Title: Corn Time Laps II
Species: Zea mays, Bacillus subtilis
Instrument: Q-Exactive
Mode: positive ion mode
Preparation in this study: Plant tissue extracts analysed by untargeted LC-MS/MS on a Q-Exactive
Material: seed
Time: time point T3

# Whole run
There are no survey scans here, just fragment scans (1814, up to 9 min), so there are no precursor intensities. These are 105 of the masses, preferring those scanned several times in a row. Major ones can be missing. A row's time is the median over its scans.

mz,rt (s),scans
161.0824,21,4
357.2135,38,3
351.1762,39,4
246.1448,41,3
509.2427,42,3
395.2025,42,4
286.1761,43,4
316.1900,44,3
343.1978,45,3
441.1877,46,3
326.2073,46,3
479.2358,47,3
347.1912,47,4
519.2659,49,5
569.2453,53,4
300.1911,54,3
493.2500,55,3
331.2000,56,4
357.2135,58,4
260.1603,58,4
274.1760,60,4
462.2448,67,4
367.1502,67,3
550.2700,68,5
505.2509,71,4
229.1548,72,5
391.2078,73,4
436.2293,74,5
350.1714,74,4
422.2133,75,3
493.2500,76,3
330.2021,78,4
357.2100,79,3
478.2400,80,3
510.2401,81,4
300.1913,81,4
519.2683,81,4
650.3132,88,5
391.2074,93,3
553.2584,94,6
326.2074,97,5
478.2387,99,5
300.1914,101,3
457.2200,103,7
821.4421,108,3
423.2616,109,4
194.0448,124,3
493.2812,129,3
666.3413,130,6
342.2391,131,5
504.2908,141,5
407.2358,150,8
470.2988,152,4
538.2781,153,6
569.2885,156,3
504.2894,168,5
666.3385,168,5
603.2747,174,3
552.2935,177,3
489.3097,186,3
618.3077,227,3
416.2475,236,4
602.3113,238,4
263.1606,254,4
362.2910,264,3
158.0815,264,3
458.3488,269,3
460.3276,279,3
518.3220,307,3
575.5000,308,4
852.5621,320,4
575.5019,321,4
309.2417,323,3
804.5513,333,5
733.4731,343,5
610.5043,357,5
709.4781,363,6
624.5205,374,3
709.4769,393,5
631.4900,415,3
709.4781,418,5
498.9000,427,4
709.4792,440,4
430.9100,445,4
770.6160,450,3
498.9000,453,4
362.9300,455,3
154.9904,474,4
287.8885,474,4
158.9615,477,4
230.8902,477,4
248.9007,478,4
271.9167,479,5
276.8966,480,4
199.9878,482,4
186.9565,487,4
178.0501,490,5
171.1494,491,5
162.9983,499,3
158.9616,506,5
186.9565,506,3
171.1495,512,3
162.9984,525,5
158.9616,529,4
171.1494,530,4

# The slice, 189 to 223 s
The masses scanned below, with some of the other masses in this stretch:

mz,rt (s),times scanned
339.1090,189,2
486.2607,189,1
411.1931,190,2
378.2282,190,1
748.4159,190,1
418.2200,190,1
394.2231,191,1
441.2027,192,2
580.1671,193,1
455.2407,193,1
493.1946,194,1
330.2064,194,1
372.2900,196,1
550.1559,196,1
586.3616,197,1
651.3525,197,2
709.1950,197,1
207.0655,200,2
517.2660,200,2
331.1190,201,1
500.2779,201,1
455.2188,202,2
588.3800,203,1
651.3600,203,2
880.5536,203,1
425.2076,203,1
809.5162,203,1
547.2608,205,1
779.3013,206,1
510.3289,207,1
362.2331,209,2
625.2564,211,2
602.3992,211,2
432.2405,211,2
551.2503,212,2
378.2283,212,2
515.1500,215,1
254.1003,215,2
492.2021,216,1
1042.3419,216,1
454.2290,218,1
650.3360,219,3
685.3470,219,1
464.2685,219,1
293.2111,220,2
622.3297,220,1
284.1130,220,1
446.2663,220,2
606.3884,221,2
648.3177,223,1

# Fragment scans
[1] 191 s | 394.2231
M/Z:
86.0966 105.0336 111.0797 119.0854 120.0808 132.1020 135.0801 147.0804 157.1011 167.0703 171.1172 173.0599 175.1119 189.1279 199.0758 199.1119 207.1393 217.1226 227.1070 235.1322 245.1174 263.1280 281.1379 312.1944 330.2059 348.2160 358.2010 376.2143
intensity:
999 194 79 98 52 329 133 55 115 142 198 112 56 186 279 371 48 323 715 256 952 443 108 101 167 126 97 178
Ion C21H32NO6+, likely [M+H]+ of C21H31NO6; structure open.
Fragment ions: 86.0966 = C5H12N+ | 105.0336 = C7H5O+ | 111.0797 = C7H11O+ | 119.0854 = C9H11+ | 120.0808 = C8H10N+ | 132.1020 = C6H14NO2+ | 135.0801 = C9H11O+ | 147.0804 = C10H11O+ | 157.1011 = C12H13+ | 167.0703 = C9H11O3+ | 171.1172 = C13H15+ | 173.0599 = C11H9O2+ | 175.1119 = C12H15O+ | 189.1279 = C13H17O+ | 199.0758 = C13H11O2+ | 199.1119 = C14H15O+ | 207.1393 = C13H19O2+ | 217.1226 = C14H17O2+ | 235.1322 = C14H19O3+ | 245.1174 = C15H17O3+ | 263.1280 = C15H19O4+ | 281.1379 = C15H21O5+ | 312.1944 = C20H26NO2+ | 330.2059 = C20H28NO3+ (CH2O2 + H2O lost) | 348.2160 = C20H30NO4+ (CH2O2 lost) | 358.2010 = C21H28NO4+ (2 H2O lost) | 376.2143 = C21H30NO5+ (H2O lost)

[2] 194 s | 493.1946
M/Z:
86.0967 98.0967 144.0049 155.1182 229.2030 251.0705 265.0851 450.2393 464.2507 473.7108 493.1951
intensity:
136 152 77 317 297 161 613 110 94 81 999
Ion C25H30N2NaO7+, likely [M+Na]+ of C25H30N2O7; structure open. This ion alone may not settle the call.
Fragment ions: 86.0967 = C5H12N+ | 98.0967 = C6H12N+ | 155.1182 = C8H15N2O+ | 251.0705 = C16H11O3+ | 493.1951 = precursor

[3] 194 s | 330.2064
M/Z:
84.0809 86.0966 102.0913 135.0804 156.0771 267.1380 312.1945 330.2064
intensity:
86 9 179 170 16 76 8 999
The ion is C20H28NO3+. Class: Benzene and substituted derivatives.
Fragment ions: 84.0809 = C5H10N+ | 86.0966 = C5H12N+ | 102.0913 = C5H12NO+ | 135.0804 = C9H11O+ | 267.1380 = C18H19O2+ | 312.1945 = C20H26NO2+ (H2O lost) | 330.2064 = precursor

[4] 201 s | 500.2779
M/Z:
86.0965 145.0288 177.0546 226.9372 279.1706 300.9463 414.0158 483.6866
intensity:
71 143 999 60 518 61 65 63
Best ion formula, uncertain: C27H38N3O6+.
Fragment ions: 86.0965 = C5H12N+ | 145.0288 = C9H5O2+ | 177.0546 = C10H9O3+ | 279.1706 = C15H23N2O3+

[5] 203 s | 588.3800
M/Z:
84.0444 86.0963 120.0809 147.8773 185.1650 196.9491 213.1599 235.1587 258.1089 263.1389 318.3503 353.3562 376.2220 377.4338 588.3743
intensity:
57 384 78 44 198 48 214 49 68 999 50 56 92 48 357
Small ions: 120.0809 C8H10N+, 86.0963 C5H12N+, 84.0444 C4H6NO+. Possible markers: 86.0963 (leucine or isoleucine immonium).

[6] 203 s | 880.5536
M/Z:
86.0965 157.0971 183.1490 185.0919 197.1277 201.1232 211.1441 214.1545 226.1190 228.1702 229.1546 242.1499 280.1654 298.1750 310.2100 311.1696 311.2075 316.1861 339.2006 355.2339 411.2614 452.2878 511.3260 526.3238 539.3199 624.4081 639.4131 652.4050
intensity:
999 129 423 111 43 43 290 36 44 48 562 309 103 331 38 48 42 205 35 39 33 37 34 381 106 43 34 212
Best ion formula, uncertain: C42H74N9O11+.
Fragment ions: 86.0965 = C5H12N+ | 157.0971 = C7H13N2O2+ | 183.1490 = C10H19N2O+ | 185.0919 = C8H13N2O3+ | 197.1277 = C10H17N2O2+ | 201.1232 = C9H17N2O3+ | 211.1441 = C11H19N2O2+ | 226.1190 = C10H16N3O3+ | 228.1702 = C11H22N3O2+ | 229.1546 = C11H21N2O3+ | 242.1499 = C11H20N3O3+ | 280.1654 = C14H22N3O3+ | 311.1696 = C13H27O8+

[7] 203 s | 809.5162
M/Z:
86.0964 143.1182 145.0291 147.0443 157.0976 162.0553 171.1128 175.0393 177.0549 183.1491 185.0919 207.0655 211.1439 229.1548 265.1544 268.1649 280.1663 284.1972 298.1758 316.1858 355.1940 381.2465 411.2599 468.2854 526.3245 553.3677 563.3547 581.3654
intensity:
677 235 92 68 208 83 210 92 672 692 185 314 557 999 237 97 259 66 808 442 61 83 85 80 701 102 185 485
Best ion formula, uncertain: C39H69N8O10+.
Fragment ions: 86.0964 = C5H12N+ | 143.1182 = C7H15N2O+ | 145.0291 = C9H5O2+ | 147.0443 = C9H7O2+ | 157.0976 = C7H13N2O2+ | 162.0553 = C9H8NO2+ | 171.1128 = C8H15N2O2+ | 175.0393 = C10H7O3+ | 177.0549 = C10H9O3+ | 183.1491 = C10H19N2O+ | 185.0919 = C8H13N2O3+ | 211.1439 = C11H19N2O2+ | 229.1548 = C11H21N2O3+ | 265.1544 = C14H21N2O3+ | 268.1649 = C13H22N3O3+ | 280.1663 = C14H22N3O3+ | 284.1972 = C14H26N3O3+ | 316.1858 = C14H26N3O5+ | 468.2854 = C27H38N3O4+ | 526.3245 = C25H44N5O7+

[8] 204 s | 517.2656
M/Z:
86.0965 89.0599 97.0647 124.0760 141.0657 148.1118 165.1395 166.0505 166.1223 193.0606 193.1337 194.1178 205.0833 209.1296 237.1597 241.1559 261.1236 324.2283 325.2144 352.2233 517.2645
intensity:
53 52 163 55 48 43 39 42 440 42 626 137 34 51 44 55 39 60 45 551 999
Small ions: 165.1395 C10H17N2+, 148.1118 C10H14N+, 141.0657 C6H9N2O2+, 124.0760 C7H10NO+, 89.0599 C4H9O2+, 86.0965 C5H12N+.

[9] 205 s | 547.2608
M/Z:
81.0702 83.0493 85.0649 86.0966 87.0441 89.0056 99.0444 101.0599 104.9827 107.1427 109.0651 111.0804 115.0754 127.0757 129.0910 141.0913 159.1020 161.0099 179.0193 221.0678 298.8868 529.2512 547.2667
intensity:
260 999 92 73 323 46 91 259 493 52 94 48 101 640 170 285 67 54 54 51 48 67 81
Small ions: 159.1020 C8H15O3+, 141.0913 C8H13O2+, 127.0757 C7H11O2+, 109.0651 C7H9O+, 99.0444 C5H7O2+, 87.0441 C4H7O2+, 86.0966 C5H12N+, 81.0702 C6H9+. Tentative formulas, best first: C23H39N4O11+, score 0.17.

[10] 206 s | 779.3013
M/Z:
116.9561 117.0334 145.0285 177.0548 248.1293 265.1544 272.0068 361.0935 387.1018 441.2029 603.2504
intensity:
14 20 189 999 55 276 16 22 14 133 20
Ion C40H47N2O14+, likely [M+H]+ of C40H46N2O14; structure open. This scan alone may not settle the call.
Fragment ions: 145.0285 = C9H5O2+ | 177.0548 = C10H9O3+ | 248.1293 = C14H18NO3+ | 265.1544 = C14H21N2O3+ | 441.2029 = C24H29N2O6+

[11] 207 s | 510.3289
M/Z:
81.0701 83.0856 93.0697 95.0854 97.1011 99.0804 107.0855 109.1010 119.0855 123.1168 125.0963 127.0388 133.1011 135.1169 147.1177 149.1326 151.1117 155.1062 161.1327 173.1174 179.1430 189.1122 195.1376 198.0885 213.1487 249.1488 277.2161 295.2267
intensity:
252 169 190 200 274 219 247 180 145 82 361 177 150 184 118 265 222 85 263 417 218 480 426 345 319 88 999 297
Small ions: 161.1327 C12H17+, 149.1326 C11H17+, 147.1177 C11H15+, 135.1169 C10H15+, 133.1011 C10H13+, 123.1168 C9H15+, 119.0855 C9H11+, 109.1010 C8H13+, 107.0855 C8H11+, 97.1011 C7H13+, 95.0854 C7H11+, 93.0697 C7H9+, 83.0856 C6H11+, 81.0701 C6H9+. Tentative formulas, best first: C24H48NO10+, score 0.12.

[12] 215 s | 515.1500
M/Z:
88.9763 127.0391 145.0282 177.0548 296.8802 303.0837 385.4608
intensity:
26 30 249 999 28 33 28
Tentative formulas, best first: C21H27N2O13+, score 0.22.

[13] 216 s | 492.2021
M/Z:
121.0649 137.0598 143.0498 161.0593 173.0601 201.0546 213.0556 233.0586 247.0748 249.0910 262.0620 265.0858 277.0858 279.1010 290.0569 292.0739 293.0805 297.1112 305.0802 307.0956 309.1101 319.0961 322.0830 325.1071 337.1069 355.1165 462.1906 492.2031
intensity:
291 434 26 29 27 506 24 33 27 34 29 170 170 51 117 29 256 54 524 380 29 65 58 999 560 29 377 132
Tentatively COc1cc(C2Oc3c(OC)cc(C=CC(=O)NCCc4ccc(O)cc4)cc3C2CO)ccc1O (C28H29NO7, [M+H]+). Class: 2-arylbenzofuran flavonoids.
Fragment ions: 121.0649 = C8H9O+ | 137.0598 = C8H9O2+ | 201.0546 = C12H9O3+ | 265.0858 = C17H13O3+ | 277.0858 = C18H13O3+ | 279.1010 = C18H15O3+ | 290.0569 = C18H10O4+• | 293.0805 = C18H13O4+ | 297.1112 = C18H17O4+ | 305.0802 = C19H13O4+ | 307.0956 = C19H15O4+ | 319.0961 = C20H15O4+ | 325.1071 = C19H17O5+ | 337.1069 = C20H17O5+ | 462.1906 = C27H28NO6+ (CH2O lost) | 492.2031 = precursor
Ranked candidates for C28H29NO7 [M+H]+: COc1cc(C2Oc3c(OC)cc(C=CC(=O)NCCc4ccc(O)cc4)cc3C2CO)ccc1O (0.55) | none of these (0.45)

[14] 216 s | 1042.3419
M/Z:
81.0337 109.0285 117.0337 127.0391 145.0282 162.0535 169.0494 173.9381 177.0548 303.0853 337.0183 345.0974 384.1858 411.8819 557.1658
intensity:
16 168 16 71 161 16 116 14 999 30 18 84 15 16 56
Ion C46H60NO26+, likely [M+NH4]+ of C46H56O26; structure open. Class: Carboxylic acids and derivatives.
Fragment ions: 109.0285 = C6H5O2+ | 127.0391 = C6H7O3+ | 145.0282 = C9H5O2+ | 169.0494 = C8H9O4+ | 177.0548 = C10H9O3+ | 345.0974 = C18H17O7+

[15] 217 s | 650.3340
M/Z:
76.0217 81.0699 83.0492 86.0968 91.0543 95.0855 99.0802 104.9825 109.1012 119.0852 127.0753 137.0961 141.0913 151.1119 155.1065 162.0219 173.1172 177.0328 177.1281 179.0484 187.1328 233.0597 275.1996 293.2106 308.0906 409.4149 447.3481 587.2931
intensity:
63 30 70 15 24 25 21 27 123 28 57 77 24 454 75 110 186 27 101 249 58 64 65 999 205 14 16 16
Small ions: 109.1012 C8H13+. Tentative formulas, best first: C34H52NO9S+, score 0.34.

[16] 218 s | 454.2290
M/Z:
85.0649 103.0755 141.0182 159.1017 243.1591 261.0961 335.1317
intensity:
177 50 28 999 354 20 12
Ion C19H36NO11+, likely [M+NH4]+ of C19H32O11; structure open.
Fragment ions: 85.0649 = C5H9O+ | 103.0755 = C5H11O2+ | 159.1017 = C8H15O3+ | 243.1591 = C13H23O4+

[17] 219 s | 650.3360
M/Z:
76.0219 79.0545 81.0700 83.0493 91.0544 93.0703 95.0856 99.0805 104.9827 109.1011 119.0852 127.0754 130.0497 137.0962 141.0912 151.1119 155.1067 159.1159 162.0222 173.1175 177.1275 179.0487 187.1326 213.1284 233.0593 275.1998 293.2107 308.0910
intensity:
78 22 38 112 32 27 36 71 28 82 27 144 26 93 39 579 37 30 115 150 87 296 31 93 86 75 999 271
Small ions: 109.1011 C8H13+. Tentative formulas, best first: C30H52NO14+, score 0.18; C34H52NO9S+, score 0.17.

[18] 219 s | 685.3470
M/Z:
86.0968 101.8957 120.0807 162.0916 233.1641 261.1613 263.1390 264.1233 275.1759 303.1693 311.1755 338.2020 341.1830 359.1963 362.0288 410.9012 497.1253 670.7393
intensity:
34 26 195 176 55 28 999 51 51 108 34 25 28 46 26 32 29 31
Ion C35H49N4O10+, likely [M+H]+ of C35H48N4O10; structure open.
Fragment ions: 120.0807 = C8H10N+ | 162.0916 = C10H12NO+ | 233.1641 = C14H21N2O+ | 263.1390 = C14H19N2O3+ | 264.1233 = C14H18NO4+ | 275.1759 = C16H23N2O2+ | 303.1693 = C17H23N2O3+ | 359.1963 = C20H27N2O4+
Ranked candidates for C35H48N4O10 [M+H]+: CC(C)CC(NC(=O)C(Cc1ccccc1)NCC(=O)C(O)C(O)C(O)CO)C(=O)N1CCCC1C(=O)NC(Cc1ccccc1)C(=O)O (in silico) (0.16) | CCC(C)C(NC(=O)C(Cc1ccccc1)NCC(=O)C(O)C(O)C(O)CO)C(=O)N1CCCC1C(=O)NC(Cc1ccccc1)C(=O)O (in silico) (0.04) | none of these (0.80)

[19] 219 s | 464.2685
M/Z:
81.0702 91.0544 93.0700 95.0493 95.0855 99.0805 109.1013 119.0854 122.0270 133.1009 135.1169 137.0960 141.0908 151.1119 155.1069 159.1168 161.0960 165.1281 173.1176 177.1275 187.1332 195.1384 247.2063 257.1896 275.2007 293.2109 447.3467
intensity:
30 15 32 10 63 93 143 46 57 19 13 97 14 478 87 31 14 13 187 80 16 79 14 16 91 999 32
Small ions: 109.1013 C8H13+, 95.0855 C7H11+.

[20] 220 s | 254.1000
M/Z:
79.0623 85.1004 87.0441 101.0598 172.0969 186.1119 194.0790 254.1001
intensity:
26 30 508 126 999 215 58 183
Tentatively 2-[acetyl(2-acetyloxyethyl)amino]ethyl acetate, CC(=O)OCCN(CCOC(C)=O)C(C)=O (C10H17NO5, [M+Na]+). Class: Carboxylic acids and derivatives.
Fragment ions: 87.0441 = C4H7O2+ | 101.0598 = C5H9O2+ | 172.0969 = C8H14NO3+ (C2H3NaO2 lost) | 186.1119 = C9H16NO3+ (CHNaO2 lost) | 194.0790 = C8H13NNaO3+ (C2H4O2 lost) | 254.1001 = precursor
Ranked candidates for C10H17NO5 [M+Na]+: 2-[acetyl(2-acetyloxyethyl)amino]ethyl acetate, CC(=O)OCCN(CCOC(C)=O)C(C)=O (0.65) | none of these (0.35)

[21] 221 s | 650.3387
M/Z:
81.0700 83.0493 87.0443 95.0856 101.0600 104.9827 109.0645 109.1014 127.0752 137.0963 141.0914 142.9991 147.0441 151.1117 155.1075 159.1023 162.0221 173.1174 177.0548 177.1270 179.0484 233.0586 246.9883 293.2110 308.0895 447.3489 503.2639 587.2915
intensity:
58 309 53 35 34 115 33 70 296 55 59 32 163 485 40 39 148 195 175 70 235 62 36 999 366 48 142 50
Small ions: 141.0914 C8H13O2+, 109.1014 C8H13+, 87.0443 C4H7O2+, 81.0700 C6H9+.

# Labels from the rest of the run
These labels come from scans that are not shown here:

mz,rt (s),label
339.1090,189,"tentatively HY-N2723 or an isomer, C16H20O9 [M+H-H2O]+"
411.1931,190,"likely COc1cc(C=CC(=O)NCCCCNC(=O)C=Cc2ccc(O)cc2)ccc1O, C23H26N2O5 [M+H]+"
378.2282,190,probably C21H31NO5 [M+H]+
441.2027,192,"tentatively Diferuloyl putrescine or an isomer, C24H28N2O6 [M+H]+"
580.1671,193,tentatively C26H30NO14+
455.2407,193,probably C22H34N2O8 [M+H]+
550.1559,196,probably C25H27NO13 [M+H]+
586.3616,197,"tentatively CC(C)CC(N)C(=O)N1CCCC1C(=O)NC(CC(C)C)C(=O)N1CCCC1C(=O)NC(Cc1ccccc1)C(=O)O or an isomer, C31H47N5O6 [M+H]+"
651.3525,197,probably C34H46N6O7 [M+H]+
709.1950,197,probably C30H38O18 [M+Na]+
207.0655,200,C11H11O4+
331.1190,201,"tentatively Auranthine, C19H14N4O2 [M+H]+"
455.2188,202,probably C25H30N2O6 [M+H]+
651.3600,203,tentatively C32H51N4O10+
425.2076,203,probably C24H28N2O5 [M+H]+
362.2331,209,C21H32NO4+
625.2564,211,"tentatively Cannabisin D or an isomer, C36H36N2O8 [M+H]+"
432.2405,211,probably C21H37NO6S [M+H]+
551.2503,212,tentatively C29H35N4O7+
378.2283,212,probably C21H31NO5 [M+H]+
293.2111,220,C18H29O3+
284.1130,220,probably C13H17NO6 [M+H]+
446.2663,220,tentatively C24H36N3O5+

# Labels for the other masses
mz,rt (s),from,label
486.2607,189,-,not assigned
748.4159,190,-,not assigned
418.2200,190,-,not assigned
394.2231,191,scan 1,probably C21H31NO6 [M+H]+
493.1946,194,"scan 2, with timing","probably C25H30N2O7 [M+Na]+, though it may just be [M+K]+ of the molecule that gives 455.2407 (C22H34N2O8)"
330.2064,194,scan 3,C20H28NO3+
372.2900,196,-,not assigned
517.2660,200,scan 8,not assigned
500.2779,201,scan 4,tentatively C27H38N3O6+
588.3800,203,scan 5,not assigned
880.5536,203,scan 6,tentatively C42H74N9O11+
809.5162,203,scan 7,tentatively C39H69N8O10+
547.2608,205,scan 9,not assigned
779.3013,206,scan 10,probably C40H46N2O14 [M+H]+
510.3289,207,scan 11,not assigned
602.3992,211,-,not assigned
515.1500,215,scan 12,not assigned
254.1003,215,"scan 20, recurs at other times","tentatively 2-[acetyl(2-acetyloxyethyl)amino]ethyl acetate, C10H17NO5 [M+Na]+, usually a lab contaminant (perhaps background, or a peak's tail)"
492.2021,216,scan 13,"tentatively COc1cc(C2Oc3c(OC)cc(C=CC(=O)NCCc4ccc(O)cc4)cc3C2CO)ccc1O, C28H29NO7 [M+H]+"
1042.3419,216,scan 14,probably C46H56O26 [M+NH4]+
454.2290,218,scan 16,probably C19H32O11 [M+NH4]+
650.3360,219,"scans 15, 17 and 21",not assigned
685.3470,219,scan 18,probably C35H48N4O10 [M+H]+
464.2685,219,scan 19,not assigned
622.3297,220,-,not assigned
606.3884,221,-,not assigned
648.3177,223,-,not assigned